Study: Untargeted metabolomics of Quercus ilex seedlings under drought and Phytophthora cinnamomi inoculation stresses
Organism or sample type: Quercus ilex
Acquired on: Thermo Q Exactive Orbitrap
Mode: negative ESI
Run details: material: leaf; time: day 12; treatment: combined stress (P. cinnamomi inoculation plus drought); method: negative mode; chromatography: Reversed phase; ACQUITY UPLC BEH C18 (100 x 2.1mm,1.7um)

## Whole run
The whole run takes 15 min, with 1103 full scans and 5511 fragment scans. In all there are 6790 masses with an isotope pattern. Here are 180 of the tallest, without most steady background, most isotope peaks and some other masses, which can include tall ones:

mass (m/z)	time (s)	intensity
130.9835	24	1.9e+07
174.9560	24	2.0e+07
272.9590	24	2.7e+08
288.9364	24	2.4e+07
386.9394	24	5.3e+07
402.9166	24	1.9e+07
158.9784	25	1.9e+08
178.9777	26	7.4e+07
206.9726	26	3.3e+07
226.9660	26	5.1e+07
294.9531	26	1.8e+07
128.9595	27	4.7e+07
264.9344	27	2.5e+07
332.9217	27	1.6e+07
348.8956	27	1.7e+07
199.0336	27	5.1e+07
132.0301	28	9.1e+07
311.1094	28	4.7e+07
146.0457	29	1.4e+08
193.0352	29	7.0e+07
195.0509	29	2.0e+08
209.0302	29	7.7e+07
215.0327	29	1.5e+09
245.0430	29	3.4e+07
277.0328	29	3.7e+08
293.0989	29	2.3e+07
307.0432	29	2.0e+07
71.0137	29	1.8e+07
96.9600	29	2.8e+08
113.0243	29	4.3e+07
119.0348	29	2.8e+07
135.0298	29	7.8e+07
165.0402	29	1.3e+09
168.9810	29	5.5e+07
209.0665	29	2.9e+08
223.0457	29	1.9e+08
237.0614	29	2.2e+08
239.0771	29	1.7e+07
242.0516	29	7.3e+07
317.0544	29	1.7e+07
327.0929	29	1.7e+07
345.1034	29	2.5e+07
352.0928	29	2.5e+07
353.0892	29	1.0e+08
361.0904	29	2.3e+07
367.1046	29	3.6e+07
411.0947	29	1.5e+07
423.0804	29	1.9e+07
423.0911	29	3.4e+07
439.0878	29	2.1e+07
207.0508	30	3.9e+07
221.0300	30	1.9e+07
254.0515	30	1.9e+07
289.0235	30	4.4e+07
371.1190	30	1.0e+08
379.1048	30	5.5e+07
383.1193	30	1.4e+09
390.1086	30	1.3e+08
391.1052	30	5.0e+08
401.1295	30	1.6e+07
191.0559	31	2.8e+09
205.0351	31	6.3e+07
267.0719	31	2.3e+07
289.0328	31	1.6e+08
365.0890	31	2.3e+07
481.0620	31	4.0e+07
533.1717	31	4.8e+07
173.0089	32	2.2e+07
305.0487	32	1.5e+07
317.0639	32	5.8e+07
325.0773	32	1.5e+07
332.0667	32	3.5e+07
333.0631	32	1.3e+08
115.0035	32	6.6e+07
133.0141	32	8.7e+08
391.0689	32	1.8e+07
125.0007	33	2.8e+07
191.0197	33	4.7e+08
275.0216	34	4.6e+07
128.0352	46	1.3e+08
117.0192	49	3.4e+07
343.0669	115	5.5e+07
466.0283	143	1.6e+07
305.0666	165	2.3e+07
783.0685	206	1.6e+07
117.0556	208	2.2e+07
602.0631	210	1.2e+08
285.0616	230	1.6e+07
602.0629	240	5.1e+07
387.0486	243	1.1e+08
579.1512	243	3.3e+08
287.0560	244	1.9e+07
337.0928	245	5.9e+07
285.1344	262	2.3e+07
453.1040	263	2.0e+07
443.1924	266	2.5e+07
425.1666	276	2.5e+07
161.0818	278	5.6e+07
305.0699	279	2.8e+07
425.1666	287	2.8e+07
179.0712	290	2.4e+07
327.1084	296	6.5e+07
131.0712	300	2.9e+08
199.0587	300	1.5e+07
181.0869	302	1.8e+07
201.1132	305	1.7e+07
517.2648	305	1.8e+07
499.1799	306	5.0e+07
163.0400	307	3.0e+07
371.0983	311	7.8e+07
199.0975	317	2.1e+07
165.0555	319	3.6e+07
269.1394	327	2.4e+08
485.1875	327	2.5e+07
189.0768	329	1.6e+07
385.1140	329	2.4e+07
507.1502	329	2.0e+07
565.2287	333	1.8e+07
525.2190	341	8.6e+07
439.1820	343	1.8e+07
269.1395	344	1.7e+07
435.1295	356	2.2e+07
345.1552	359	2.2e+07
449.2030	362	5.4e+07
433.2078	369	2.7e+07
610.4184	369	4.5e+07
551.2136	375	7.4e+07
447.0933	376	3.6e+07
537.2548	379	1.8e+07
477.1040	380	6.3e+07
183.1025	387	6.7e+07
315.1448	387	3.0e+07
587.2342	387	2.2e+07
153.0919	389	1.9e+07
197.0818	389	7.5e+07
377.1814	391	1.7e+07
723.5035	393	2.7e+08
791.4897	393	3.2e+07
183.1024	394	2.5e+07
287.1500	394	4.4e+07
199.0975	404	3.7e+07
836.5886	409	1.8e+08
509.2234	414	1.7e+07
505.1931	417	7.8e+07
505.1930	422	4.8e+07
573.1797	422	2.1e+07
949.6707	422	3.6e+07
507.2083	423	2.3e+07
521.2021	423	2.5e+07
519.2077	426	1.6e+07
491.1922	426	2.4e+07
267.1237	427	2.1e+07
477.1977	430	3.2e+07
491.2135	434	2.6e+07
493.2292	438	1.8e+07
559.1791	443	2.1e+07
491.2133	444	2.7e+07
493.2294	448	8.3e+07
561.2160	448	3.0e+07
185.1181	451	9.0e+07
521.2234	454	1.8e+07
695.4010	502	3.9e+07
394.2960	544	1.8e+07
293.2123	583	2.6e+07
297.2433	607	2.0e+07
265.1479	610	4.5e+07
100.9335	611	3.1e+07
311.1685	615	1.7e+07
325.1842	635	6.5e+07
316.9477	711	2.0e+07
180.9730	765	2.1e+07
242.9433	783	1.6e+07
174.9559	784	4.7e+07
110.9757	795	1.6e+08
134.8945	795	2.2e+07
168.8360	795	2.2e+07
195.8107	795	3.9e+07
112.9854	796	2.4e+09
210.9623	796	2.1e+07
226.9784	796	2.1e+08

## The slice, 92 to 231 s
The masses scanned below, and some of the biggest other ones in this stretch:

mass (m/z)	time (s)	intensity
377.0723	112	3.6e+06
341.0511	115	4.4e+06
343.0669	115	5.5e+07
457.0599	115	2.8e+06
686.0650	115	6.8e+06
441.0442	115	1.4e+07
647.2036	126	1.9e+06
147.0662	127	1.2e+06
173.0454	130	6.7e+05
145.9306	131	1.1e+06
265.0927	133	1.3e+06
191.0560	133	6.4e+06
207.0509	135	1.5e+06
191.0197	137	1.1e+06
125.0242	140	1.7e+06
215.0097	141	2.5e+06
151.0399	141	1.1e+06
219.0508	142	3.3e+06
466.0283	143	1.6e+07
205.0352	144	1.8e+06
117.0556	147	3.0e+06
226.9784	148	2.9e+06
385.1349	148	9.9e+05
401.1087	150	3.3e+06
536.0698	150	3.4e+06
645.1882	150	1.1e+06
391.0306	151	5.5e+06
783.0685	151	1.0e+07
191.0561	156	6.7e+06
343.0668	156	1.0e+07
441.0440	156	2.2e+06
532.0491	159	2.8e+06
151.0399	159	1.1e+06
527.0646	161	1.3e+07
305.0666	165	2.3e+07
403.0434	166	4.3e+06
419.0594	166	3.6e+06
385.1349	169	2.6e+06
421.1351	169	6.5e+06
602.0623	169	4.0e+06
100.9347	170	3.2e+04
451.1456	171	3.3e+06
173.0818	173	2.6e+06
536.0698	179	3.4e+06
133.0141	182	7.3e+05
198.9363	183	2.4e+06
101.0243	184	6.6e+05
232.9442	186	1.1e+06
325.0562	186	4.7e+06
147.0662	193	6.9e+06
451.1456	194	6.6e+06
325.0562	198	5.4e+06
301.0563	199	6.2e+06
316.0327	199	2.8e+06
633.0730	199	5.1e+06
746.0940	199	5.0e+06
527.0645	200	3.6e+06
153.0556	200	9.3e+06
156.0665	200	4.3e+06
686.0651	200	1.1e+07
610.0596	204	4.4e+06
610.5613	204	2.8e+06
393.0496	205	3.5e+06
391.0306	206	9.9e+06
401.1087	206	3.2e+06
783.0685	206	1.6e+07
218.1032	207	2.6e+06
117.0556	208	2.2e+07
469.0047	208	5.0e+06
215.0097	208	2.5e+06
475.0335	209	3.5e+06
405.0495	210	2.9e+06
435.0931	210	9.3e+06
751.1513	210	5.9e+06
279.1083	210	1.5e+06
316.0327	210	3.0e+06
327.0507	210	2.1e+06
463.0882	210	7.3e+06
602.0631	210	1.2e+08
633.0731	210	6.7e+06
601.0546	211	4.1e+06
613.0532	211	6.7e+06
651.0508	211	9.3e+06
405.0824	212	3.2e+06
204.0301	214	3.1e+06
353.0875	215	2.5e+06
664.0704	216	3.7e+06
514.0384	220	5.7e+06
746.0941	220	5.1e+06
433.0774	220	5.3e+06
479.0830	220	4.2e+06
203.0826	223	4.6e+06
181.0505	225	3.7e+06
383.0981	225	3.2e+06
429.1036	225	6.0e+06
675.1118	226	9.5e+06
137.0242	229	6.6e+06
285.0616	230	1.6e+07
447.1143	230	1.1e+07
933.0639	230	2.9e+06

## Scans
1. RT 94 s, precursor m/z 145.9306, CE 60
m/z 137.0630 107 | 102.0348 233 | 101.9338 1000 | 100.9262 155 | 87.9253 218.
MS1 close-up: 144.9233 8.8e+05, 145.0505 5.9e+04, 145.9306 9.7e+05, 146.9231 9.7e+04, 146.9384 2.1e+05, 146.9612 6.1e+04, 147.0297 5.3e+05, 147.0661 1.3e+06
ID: Reads as inorganic or metal-containing ion. Confidence 0.80.

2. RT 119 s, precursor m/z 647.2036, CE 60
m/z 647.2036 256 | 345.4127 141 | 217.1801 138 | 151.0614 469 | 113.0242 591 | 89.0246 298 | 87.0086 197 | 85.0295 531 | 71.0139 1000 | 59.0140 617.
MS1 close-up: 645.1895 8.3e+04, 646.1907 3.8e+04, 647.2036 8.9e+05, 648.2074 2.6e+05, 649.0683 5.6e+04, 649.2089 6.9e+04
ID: C24H39O20-; most likely C24H40O20 as [M-H]-. No structure assigned. Confidence 0.94.
Peak formulas, by exact mass: 59.0140 C2H3O2- | 71.0139 C3H3O2- | 85.0295 C4H5O2- | 87.0086 C3H3O3- | 89.0246 C3H5O3- | 113.0242 C5H5O3- | 151.0614 C5H11O5- | 217.1801 C12H25O3- | 647.2036 C24H39O20- precursor

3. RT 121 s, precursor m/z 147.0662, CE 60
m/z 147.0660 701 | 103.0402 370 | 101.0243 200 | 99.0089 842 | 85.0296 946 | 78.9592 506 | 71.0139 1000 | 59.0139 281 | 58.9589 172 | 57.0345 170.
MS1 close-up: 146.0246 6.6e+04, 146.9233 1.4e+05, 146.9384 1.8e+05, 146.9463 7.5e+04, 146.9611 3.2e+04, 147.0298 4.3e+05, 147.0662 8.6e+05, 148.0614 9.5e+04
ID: The ion is C6H11O4-. Confidence 1.00.
Peak formulas, by exact mass: 57.0345 C3H5O- | 59.0139 C2H3O2- | 71.0139 C3H3O2- | 85.0296 C4H5O2- | 99.0089 C4H3O3- | 101.0243 C4H5O3- | 103.0402 C4H7O3- | 147.0660 C6H11O4- precursor

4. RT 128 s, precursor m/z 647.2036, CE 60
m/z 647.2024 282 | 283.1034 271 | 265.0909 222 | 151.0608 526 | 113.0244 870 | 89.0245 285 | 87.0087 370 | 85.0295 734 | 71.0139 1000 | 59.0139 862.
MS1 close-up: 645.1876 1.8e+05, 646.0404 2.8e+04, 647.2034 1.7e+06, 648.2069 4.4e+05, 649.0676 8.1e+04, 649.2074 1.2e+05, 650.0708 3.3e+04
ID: The ion is C24H39O20-. Confidence 0.99.
Peak formulas, by exact mass: 59.0139 C2H3O2- | 71.0139 C3H3O2- | 85.0295 C4H5O2- | 87.0087 C3H3O3- | 89.0245 C3H5O3- | 113.0244 C5H5O3- | 151.0608 C5H11O5- | 283.1034 C10H19O9- | 647.2024 C24H39O20- precursor

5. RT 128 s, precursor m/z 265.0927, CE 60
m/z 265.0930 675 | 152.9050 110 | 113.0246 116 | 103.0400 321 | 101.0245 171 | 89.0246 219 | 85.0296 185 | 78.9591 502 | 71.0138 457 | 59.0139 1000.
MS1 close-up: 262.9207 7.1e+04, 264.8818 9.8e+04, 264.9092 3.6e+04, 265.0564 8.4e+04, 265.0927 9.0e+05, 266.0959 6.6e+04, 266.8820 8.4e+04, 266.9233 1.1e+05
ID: C10H17O8-; most likely C10H18O8 as [M-H]-. No structure assigned. Confidence 0.95. Likely class: Organooxygen compounds.
Peak formulas, by exact mass: 59.0139 C2H3O2- | 71.0138 C3H3O2- | 85.0296 C4H5O2- | 89.0246 C3H5O3- | 101.0245 C4H5O3- | 103.0400 C4H7O3- | 113.0246 C5H5O3- | 265.0930 C10H17O8- precursor
Candidates for C10H18O8 [M-H]-, with the chance of each: CC(C)(OC1OC(CO)C(O)C(O)C1O)C(=O)O (0.23) | not listed (0.77)

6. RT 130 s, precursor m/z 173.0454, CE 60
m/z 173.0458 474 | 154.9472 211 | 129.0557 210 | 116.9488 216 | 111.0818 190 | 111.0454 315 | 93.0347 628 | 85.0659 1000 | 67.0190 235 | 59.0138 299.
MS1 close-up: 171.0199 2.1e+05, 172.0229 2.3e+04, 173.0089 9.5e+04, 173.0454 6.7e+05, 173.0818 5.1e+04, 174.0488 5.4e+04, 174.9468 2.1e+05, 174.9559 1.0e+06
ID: The ion is C7H9O5-. Confidence 1.00.
Peak formulas, by exact mass: 59.0138 C2H3O2- | 67.0190 C4H3O- | 85.0659 C5H9O- | 93.0347 C6H5O- | 111.0454 C6H7O2- | 129.0557 C6H9O3- | 173.0458 C7H9O5- precursor

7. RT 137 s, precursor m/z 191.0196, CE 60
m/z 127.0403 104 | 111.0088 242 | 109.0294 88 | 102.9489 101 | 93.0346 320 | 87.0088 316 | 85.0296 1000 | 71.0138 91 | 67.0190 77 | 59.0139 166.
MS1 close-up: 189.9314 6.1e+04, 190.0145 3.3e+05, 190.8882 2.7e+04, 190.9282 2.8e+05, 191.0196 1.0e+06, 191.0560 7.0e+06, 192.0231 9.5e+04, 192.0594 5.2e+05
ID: [M-H]- of C6H8O7: Citric acid, O=C(O)CC(O)(CC(=O)O)C(=O)O. Confidence 0.92. Likely class: Carboxylic acids and derivatives.
Peak formulas, by exact mass: 59.0139 C2H3O2- acetate or sugar cross-ring ion | 67.0190 C4H3O- | 71.0138 C3H3O2- | 85.0296 C4H5O2- | 87.0088 C3H3O3- | 111.0088 C5H3O3-
Candidates for C6H8O7 [M-H]-, with the chance of each: Citric acid, O=C(O)CC(O)(CC(=O)O)C(=O)O (0.92) | not listed (0.08)

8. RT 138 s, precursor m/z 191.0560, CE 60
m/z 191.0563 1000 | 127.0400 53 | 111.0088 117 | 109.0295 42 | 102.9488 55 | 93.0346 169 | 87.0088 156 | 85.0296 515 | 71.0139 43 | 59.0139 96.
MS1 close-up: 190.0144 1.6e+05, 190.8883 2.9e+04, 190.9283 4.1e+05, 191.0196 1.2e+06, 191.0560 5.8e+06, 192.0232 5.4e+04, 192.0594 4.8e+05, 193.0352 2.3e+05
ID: [M-H]-, C7H12O6, O=C(O)C1(O)CC(O)C(O)C(O)C1, Quinic acid [level 2] No standard was run, so an isomer is possible. Compound class: Organic oxygen compounds / Organooxygen compounds.
Peak formulas, by exact mass: 59.0139 C2H3O2- acetate or sugar cross-ring ion | 71.0139 C3H3O2- | 85.0296 C4H5O2- | 87.0088 C3H3O3- | 93.0346 C6H5O- | 109.0295 C6H5O2- | 127.0400 C6H7O3- | 191.0563 C7H11O6- precursor

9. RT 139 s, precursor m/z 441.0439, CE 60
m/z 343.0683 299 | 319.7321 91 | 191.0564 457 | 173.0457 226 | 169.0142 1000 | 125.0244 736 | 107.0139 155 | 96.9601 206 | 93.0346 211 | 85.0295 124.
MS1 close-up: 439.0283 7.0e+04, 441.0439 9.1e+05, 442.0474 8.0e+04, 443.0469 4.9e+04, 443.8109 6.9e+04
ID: Best formula C14H19O14P as [M-H]-; not identified further.
Peak formulas, by exact mass: 85.0295 C4H5O2- | 93.0346 C6H5O- | 125.0244 C6H5O3- | 169.0142 C7H5O5- | 173.0457 C7H9O5- | 191.0564 C7H11O6- | 343.0683 C14H15O10-

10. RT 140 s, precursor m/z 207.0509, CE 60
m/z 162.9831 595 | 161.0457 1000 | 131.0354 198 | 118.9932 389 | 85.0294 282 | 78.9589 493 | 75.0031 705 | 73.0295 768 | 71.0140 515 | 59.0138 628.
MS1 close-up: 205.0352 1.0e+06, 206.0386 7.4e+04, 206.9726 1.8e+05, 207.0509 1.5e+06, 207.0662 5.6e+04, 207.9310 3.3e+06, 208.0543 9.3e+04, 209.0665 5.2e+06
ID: The ion is C7H11O7-. Confidence 1.00.
Peak formulas, by exact mass: 59.0138 C2H3O2- | 71.0140 C3H3O2- | 73.0295 C3H5O2- | 85.0294 C4H5O2- | 131.0354 C5H7O4- | 161.0457 C6H9O5-

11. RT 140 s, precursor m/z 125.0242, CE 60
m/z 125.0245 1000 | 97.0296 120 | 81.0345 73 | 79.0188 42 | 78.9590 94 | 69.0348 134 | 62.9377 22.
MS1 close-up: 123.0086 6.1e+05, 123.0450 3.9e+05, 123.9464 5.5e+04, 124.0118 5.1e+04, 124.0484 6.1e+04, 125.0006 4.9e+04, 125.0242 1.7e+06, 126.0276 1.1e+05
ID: The ion is C6H5O3-. Confidence 1.00. Likely class: Phenols.
Peak formulas, by exact mass: 69.0348 C4H5O- | 79.0188 C5H3O- | 81.0345 C5H5O- | 97.0296 C5H5O2- | 125.0245 C6H5O3- precursor

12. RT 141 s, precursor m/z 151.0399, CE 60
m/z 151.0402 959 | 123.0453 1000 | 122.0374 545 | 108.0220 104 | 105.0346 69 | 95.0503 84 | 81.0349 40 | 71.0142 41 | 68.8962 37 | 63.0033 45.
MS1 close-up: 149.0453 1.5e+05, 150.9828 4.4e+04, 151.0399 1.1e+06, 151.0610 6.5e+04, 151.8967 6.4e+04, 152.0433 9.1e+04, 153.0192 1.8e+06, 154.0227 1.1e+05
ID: The ion is C8H7O3-. Confidence 1.00.
Peak formulas, by exact mass: 71.0142 C3H3O2- | 81.0349 C5H5O- | 95.0503 C6H7O- | 105.0346 C7H5O- | 108.0220 C6H4O2-• | 122.0374 C7H6O2-• | 123.0453 C7H7O2- | 151.0402 C8H7O3- precursor

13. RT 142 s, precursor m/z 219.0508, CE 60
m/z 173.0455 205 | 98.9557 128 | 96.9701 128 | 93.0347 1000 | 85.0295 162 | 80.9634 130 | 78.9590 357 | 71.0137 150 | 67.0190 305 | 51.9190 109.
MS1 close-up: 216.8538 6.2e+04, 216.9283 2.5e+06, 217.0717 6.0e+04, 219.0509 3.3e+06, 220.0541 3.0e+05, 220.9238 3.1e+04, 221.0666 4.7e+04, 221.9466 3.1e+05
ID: The ion is C8H11O7-. Confidence 1.00.
Peak formulas, by exact mass: 67.0190 C4H3O- | 71.0137 C3H3O2- | 85.0295 C4H5O2- | 93.0347 C6H5O- | 173.0455 C7H9O5-

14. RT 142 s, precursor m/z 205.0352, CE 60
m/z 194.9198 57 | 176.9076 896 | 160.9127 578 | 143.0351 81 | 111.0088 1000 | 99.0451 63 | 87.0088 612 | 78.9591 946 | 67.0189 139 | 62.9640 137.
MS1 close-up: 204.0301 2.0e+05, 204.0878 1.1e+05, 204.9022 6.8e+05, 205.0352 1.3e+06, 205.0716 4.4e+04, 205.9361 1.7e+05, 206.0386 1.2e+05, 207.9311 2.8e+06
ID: C7H9O7-; most likely C7H10O7 as [M-H]-. No structure assigned. Some main peaks are unassigned, so the spectrum may be mixed.

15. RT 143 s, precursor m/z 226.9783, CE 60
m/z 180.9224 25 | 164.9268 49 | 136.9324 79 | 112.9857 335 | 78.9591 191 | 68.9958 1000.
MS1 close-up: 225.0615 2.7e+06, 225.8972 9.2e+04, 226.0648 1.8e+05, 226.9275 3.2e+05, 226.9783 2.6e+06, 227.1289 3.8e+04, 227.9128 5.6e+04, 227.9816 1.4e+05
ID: The ion is C4HF6O4-. Confidence 0.98. Likely class: Carboxylic acids and derivatives.
Peak formulas, by exact mass: 68.9958 CF3- | 112.9857 C2F3O2-

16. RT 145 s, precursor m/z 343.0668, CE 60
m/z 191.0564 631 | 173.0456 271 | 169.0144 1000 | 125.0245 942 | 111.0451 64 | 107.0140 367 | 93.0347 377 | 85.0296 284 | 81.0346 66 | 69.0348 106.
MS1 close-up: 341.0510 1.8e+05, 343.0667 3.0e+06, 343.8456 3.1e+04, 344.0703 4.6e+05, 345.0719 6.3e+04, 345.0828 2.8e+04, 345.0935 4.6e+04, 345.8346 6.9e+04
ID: The ion is C14H15O10-. Confidence 1.00. Likely class: Organooxygen compounds.
Peak formulas, by exact mass: 69.0348 C4H5O- | 81.0346 C5H5O- | 85.0296 C4H5O2- | 93.0347 C6H5O- | 111.0451 C6H7O2- | 125.0245 C6H5O3- | 169.0144 C7H5O5- | 173.0456 C7H9O5- | 191.0564 C7H11O6-

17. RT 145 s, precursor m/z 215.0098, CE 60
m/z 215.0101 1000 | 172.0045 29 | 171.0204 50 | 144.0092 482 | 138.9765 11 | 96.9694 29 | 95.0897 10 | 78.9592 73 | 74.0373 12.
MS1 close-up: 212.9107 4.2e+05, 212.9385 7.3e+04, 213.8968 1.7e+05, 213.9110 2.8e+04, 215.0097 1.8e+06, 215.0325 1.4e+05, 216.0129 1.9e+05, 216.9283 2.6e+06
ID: C10H3N2O4-; most likely C10H4N2O4 as [M-H]-. No structure assigned. Confidence 0.98.
Candidates for C10H4N2O4 [M-H]-, with the chance of each: pyrrolo[3,4-f]isoindole-1,3,5,7-tetrone, O=c1[nH]c(=O)c2cc3c(=O)[nH]c(=O)c3cc12 (0.49) | pyrrolo[3,4-e]isoindole-1,3,6,8-tetrone, O=c1[nH]c(=O)c2c1ccc1c(=O)[nH]c(=O)c12 (0.11) | 3,5-diiminofuro[3,4-f][2]benzofuran-1,7-dione, N=c1oc(=O)c2cc3c(=O)oc(=N)c3cc12 (0.04) | not listed (0.36)

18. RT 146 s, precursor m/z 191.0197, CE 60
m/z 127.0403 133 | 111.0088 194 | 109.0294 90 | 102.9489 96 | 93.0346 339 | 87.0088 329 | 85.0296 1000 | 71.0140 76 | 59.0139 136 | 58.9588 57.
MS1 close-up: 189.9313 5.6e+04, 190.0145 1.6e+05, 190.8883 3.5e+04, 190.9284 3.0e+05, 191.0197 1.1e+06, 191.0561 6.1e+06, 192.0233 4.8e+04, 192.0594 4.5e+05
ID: [M-H]- of C6H8O7: Citric acid, O=C(O)CC(O)(CC(=O)O)C(=O)O. Confidence 0.92. Likely class: Carboxylic acids and derivatives.
Peak formulas, by exact mass: 59.0139 C2H3O2- acetate or sugar cross-ring ion | 71.0140 C3H3O2- | 85.0296 C4H5O2- | 87.0088 C3H3O3- | 111.0088 C5H3O3-
Candidates for C6H8O7 [M-H]-, with the chance of each: Citric acid, O=C(O)CC(O)(CC(=O)O)C(=O)O (0.92) | not listed (0.08)

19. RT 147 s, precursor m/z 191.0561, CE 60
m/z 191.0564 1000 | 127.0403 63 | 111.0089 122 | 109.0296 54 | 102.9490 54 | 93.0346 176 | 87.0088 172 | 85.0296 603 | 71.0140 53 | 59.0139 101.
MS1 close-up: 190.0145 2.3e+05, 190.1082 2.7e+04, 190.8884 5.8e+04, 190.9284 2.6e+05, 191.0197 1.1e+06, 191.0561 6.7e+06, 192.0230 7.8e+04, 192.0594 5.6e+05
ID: [M-H]-, C7H12O6, O=C(O)C1(O)CC(O)C(O)C(O)C1, Quinic acid [level 2]. (Organic oxygen compounds > Organooxygen compounds).
Peak formulas, by exact mass: 59.0139 C2H3O2- acetate or sugar cross-ring ion | 71.0140 C3H3O2- | 85.0296 C4H5O2- | 87.0088 C3H3O3- | 93.0346 C6H5O- | 109.0296 C6H5O2- | 127.0403 C6H7O3- | 191.0564 C7H11O6- precursor

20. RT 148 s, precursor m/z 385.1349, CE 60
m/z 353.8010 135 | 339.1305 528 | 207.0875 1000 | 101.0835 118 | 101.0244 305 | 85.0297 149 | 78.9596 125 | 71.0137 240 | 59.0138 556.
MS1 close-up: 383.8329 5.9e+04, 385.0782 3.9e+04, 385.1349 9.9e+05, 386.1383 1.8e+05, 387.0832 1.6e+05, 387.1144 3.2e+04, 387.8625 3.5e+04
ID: The ion is C14H25O12-. Confidence 1.00. Likely class: Organooxygen compounds.
Peak formulas, by exact mass: 59.0138 C2H3O2- | 71.0137 C3H3O2- | 85.0297 C4H5O2- | 101.0244 C4H5O3- | 207.0875 C8H15O6- | 339.1305 C13H23O10-

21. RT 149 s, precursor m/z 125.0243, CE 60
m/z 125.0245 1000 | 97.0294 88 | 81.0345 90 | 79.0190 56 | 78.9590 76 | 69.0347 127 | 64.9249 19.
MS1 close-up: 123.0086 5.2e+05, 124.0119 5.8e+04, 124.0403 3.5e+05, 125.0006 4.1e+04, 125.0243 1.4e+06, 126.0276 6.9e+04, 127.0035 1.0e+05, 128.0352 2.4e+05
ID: The ion is C6H5O3-. Confidence 1.00. Likely class: Phenols. Possibly formed in the source.
Peak formulas, by exact mass: 69.0347 C4H5O- | 79.0190 C5H3O- | 81.0345 C5H5O- | 97.0294 C5H5O2- | 125.0245 C6H5O3- precursor

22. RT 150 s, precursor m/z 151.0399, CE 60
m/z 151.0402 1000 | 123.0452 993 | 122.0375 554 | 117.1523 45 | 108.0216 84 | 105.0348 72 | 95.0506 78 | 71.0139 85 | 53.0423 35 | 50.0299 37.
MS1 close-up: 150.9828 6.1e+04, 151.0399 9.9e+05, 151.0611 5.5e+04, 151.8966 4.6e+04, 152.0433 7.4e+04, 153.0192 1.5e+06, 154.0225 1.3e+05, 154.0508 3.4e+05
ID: The ion is C8H7O3-. Confidence 1.00.
Peak formulas, by exact mass: 71.0139 C3H3O2- | 95.0506 C6H7O- | 105.0348 C7H5O- | 122.0375 C7H6O2-• | 123.0452 C7H7O2- | 151.0402 C8H7O3- precursor

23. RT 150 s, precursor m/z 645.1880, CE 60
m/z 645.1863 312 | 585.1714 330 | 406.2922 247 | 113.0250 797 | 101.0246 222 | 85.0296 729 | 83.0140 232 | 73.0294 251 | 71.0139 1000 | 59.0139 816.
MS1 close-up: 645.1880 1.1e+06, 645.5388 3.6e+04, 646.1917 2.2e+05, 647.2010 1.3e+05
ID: C24H37O20-; most likely C24H38O20 as [M-H]-. No structure assigned. Confidence 0.72.
Peak formulas, by exact mass: 59.0139 C2H3O2- | 71.0139 C3H3O2- | 73.0294 C3H5O2- | 83.0140 C4H3O2- | 85.0296 C4H5O2- | 101.0246 C4H5O3- | 113.0250 C5H5O3- | 645.1863 C24H37O20- precursor

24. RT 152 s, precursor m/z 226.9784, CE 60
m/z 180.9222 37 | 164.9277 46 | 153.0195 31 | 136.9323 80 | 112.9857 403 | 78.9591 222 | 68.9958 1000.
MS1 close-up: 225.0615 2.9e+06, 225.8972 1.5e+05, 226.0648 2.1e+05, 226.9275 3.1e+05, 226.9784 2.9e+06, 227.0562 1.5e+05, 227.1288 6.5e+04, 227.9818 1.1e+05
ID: The ion is C4HF6O4-. Confidence 0.98. Likely class: Carboxylic acids and derivatives.
Peak formulas, by exact mass: 68.9958 CF3- | 112.9857 C2F3O2-

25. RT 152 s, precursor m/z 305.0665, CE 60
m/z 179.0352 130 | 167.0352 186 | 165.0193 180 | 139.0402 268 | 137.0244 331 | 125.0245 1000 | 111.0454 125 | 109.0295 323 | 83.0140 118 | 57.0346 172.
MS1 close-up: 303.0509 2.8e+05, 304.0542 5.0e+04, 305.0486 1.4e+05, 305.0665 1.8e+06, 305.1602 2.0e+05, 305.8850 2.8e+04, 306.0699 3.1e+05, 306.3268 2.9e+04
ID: Putatively Epigallocatechin (C15H14O7, [M-H]-): Oc1cc(O)c2c(c1)OC(c1cc(O)c(O)c(O)c1)C(O)C2. Compound class: Flavonoids.
Peak formulas, by exact mass: 57.0346 C3H5O- | 83.0140 C4H3O2- | 109.0295 C6H5O2- | 111.0454 C6H7O2- | 125.0245 C6H5O3- (piece *c1cc(O)c(O)c(O)c1) | 137.0244 C7H5O3- | 139.0402 C7H7O3- | 165.0193 C8H5O4- | 167.0352 C8H7O4- | 179.0352 C9H7O4- (piece *C1Oc2cc(O)cc(O)c2CC1O)

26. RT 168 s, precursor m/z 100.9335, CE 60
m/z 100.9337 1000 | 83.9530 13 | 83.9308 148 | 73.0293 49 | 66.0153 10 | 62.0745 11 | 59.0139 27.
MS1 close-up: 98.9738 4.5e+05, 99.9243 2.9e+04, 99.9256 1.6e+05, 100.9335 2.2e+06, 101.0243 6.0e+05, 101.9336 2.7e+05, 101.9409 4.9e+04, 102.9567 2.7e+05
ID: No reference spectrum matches. No confident formula.

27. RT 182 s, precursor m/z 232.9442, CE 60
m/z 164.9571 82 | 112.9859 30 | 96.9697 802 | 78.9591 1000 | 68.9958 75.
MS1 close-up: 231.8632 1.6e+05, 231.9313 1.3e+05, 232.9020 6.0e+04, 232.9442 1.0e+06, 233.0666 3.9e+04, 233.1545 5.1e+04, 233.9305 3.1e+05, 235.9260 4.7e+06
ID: Reads as inorganic or metal-containing ion. Confidence 0.80.

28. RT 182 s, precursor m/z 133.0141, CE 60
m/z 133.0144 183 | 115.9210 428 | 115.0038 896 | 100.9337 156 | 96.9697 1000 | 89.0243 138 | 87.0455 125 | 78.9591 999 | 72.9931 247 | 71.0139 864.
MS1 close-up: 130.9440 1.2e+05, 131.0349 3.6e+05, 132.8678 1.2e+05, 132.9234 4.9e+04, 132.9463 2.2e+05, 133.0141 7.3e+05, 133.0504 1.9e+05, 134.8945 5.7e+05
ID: The ion is C4H5O5-.

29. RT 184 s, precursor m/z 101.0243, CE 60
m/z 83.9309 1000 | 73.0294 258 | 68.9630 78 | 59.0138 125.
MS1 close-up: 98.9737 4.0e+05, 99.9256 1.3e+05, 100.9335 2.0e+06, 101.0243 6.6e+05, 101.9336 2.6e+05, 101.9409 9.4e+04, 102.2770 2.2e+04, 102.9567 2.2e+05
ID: The ion is C4H5O3-. Possibly formed in the source. The spectrum may be mixed.

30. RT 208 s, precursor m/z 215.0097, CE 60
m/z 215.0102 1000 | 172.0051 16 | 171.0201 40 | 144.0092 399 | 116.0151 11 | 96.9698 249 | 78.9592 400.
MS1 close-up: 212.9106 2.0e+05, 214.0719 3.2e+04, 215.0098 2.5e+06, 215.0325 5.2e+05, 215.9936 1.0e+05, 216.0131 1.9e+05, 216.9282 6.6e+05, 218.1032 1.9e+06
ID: C10H3N2O4-; most likely C10H4N2O4 as [M-H]-. No structure assigned.

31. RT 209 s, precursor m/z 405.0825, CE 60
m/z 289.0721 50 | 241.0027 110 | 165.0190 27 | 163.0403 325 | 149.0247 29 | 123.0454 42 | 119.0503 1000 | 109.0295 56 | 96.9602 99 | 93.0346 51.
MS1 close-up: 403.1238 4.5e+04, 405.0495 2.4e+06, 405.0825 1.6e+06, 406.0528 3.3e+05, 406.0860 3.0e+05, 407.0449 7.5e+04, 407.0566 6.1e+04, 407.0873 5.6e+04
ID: Tentative composition C19H17O10-. A better scan would help confirm this. Confidence 0.72. The spectrum may be mixed.
Peak formulas, by exact mass: 93.0346 C6H5O- | 109.0295 C6H5O2- | 119.0503 C8H7O- | 123.0454 C7H7O2- | 163.0403 C9H7O3- | 289.0721 C15H13O6-
Candidates for C19H18O10 [M-H]-, with the chance of each: O=C(O)CC(OC1Cc2c(O)cc(O)cc2OC1c1ccc(O)c(O)c1)C(=O)O (0.13) | O=C(O)CC(O)C(=O)OC1Cc2c(O)cc(O)cc2OC1c1ccc(O)c(O)c1 (0.03) | not listed (0.84)

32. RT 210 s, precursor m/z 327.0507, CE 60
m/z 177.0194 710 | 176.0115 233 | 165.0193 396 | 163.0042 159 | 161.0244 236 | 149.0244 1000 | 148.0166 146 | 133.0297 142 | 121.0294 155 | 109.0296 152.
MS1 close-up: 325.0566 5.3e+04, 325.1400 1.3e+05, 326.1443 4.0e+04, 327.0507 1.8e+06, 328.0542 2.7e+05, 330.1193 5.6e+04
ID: The ion is C17H11O7-. Confidence 1.00.
Peak formulas, by exact mass: 109.0296 C6H5O2- | 121.0294 C7H5O2- | 133.0297 C8H5O2- | 149.0244 C8H5O3- | 161.0244 C9H5O3- | 165.0193 C8H5O4- | 177.0194 C9H5O4-

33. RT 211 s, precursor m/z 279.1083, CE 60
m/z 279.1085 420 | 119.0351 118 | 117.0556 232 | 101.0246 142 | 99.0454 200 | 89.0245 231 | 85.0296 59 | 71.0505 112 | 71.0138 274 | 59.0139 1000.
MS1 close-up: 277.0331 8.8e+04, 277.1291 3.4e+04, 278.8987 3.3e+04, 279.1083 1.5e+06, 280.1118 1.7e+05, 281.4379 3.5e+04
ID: C11H19O8-; most likely C11H20O8 as [M-H]-. No structure assigned. Confidence 0.96.
Peak formulas, by exact mass: 59.0139 C2H3O2- | 71.0138 C3H3O2- | 71.0505 C4H7O- | 85.0296 C4H5O2- | 89.0245 C3H5O3- | 99.0454 C5H7O2- | 101.0246 C4H5O3- | 117.0556 C5H9O3- | 119.0351 C4H7O4- | 279.1085 C11H19O8- precursor

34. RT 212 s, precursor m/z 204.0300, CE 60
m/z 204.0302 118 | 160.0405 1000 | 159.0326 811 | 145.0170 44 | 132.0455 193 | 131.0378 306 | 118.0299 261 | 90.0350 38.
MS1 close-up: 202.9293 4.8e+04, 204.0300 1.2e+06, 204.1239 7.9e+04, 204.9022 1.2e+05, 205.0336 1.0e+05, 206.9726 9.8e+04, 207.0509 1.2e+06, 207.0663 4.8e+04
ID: C10H6NO4-; most likely C10H7NO4 as [M-H]-. No structure assigned. Confidence 0.94.
Peak formulas, by exact mass: 118.0299 C7H4NO- | 131.0378 C8H5NO-• | 132.0455 C8H6NO- | 159.0326 C9H5NO2-• | 160.0405 C9H6NO2- | 204.0302 C10H6NO4- precursor

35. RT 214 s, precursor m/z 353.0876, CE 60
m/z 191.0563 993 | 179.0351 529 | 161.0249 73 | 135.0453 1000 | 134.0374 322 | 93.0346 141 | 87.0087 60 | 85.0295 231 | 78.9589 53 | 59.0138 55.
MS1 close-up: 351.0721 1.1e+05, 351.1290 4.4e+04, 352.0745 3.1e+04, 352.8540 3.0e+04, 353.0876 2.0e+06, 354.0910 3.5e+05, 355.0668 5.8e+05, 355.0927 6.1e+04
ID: Chlorogenic Acid, C16H18O9, [M-H]-, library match (level 2). SMILES O=C(C=Cc1ccc(O)c(O)c1)OC1CC(O)(C(=O)O)CC(O)C1O. Class: Organic oxygen compounds > Organooxygen compounds.
Peak formulas, by exact mass: 59.0138 C2H3O2- acetate or sugar cross-ring ion | 85.0295 C4H5O2- | 87.0087 C3H3O3- | 93.0346 C6H5O- | 134.0374 C8H6O2-• | 135.0453 C8H7O2- (piece *C=Cc1ccc(O)c(O)c1) | 161.0249 C9H5O3- (piece *C(=O)C=Cc1ccc(O)c(O)c1) | 179.0351 C9H7O4- caffeate | 191.0563 C7H11O6- quinate

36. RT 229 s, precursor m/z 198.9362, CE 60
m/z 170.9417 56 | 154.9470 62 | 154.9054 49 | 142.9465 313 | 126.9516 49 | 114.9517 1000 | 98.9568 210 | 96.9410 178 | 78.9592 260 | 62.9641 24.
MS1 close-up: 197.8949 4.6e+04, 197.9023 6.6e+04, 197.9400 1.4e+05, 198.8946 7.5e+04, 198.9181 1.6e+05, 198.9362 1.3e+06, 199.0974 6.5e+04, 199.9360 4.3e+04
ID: Reads as inorganic or metal-containing ion. Confidence 0.80.

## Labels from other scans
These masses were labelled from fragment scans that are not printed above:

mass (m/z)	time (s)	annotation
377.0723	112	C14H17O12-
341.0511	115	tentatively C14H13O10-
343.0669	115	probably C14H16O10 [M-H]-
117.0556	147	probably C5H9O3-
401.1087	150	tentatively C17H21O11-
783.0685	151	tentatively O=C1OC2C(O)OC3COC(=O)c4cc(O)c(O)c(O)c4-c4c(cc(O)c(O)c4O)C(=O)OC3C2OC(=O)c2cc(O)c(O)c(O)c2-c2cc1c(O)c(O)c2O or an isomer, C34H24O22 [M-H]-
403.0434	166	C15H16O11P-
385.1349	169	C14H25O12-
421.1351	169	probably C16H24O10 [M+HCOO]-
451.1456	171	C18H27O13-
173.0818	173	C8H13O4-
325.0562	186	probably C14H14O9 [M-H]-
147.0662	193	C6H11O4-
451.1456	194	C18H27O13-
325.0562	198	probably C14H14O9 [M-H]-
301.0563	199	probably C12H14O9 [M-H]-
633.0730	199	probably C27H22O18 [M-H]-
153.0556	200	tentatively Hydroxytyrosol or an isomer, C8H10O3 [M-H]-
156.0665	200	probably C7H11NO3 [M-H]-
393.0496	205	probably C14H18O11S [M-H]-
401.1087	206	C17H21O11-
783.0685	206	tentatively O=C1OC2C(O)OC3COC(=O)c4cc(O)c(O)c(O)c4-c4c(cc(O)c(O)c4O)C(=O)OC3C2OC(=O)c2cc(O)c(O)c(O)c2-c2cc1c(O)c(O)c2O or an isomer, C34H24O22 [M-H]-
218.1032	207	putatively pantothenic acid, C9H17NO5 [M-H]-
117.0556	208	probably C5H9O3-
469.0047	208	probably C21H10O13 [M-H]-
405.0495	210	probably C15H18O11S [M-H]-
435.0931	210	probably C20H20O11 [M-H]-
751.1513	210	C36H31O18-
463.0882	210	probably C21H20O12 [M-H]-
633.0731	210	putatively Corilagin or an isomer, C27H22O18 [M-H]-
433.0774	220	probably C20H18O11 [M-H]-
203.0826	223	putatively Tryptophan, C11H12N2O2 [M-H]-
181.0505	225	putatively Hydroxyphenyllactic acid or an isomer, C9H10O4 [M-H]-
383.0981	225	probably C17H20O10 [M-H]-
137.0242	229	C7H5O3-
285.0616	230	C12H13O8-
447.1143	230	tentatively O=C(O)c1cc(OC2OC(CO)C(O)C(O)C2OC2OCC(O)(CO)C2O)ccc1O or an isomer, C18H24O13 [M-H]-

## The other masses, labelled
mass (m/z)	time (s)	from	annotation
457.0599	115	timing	probably [M+CF3COO]- of the molecule that gives 343.0669 (C14H16O10)
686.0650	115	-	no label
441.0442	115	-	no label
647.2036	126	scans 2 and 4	probably C24H40O20 [M-H]-
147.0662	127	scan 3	C6H11O4-
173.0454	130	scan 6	C7H9O5-
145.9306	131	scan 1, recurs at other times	probably an inorganic or metal-containing ion (perhaps background, or a peak's tail)
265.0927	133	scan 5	probably C10H18O8 [M-H]-
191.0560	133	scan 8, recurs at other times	putatively Quinic acid, C7H12O6 [M-H]- (perhaps background, or a peak's tail)
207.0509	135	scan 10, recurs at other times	C7H11O7- (perhaps background, or a peak's tail)
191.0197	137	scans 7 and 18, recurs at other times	Citric acid, C6H8O7 [M-H]- (perhaps background, or a peak's tail)
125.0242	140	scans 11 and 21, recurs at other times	C6H5O3- (perhaps background, or a peak's tail)
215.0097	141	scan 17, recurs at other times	probably C10H4N2O4 [M-H]- (perhaps background, or a peak's tail)
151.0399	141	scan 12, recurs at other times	C8H7O3- (perhaps background, or a peak's tail)
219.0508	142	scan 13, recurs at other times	C8H11O7- (perhaps background, or a peak's tail)
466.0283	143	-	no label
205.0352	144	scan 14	probably C7H10O7 [M-H]- (the spectrum may be mixed)
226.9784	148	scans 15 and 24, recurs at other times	C4HF6O4- (perhaps background, or a peak's tail)
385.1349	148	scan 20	C14H25O12-
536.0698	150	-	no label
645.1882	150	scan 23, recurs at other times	probably C24H38O20 [M-H]- (perhaps background, or a peak's tail)
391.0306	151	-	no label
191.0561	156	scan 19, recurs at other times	putatively Quinic acid, C7H12O6 [M-H]- (perhaps background, or a peak's tail)
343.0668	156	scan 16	C14H15O10-
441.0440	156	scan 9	probably C14H19O14P [M-H]-
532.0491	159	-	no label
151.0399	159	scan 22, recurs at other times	C8H7O3- (perhaps background, or a peak's tail)
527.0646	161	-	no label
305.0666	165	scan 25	putatively Epigallocatechin, C15H14O7 [M-H]-
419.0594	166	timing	probably [M+CF3COO]- of the molecule that gives 305.0666 (putatively Epigallocatechin)
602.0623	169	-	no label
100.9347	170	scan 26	no label
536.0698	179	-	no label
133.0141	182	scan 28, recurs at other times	probably C4H5O5- (perhaps background, or a peak's tail)
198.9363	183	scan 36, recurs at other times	probably an inorganic or metal-containing ion (perhaps background, or a peak's tail)
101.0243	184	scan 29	probably C4H5O3- (the spectrum may be mixed)
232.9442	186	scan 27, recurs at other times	probably an inorganic or metal-containing ion (perhaps background, or a peak's tail)
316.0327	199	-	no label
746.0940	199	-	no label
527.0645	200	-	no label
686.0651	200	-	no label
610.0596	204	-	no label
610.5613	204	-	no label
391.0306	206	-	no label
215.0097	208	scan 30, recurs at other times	probably C10H4N2O4 [M-H]- (perhaps background, or a peak's tail)
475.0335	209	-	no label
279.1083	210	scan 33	probably C11H20O8 [M-H]-
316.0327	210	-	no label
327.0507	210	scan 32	C17H11O7-
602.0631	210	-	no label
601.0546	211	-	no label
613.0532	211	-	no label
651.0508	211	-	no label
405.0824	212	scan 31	tentatively C19H17O10- (the spectrum may be mixed)
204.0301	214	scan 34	probably C10H7NO4 [M-H]-
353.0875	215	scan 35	putatively Chlorogenic Acid, C16H18O9 [M-H]-
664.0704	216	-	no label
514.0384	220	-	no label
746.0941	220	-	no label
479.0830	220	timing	probably [M+HCOO]- of the molecule that gives 433.0774 (C20H18O11)
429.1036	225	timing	probably [M+HCOO]- of the molecule that gives 383.0981 (C17H20O10)
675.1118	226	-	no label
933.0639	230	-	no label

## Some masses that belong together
- At 115 s, 2 masses probably come from one molecule, C14H16O10: 343.0669 [M-H]- and 457.0599 [M+CF3COO]-.
- At 165 s, 2 masses probably come from one molecule, putatively Epigallocatechin (C15H14O7): 305.0666 [M-H]- and 419.0594 [M+CF3COO]-.
- At 220 s, 2 masses probably come from one molecule, C20H18O11: 433.0774 [M-H]- and 479.0830 [M+HCOO]-.
- At 225 s, 2 masses probably come from one molecule, C17H20O10: 383.0981 [M-H]- and 429.1036 [M+HCOO]-.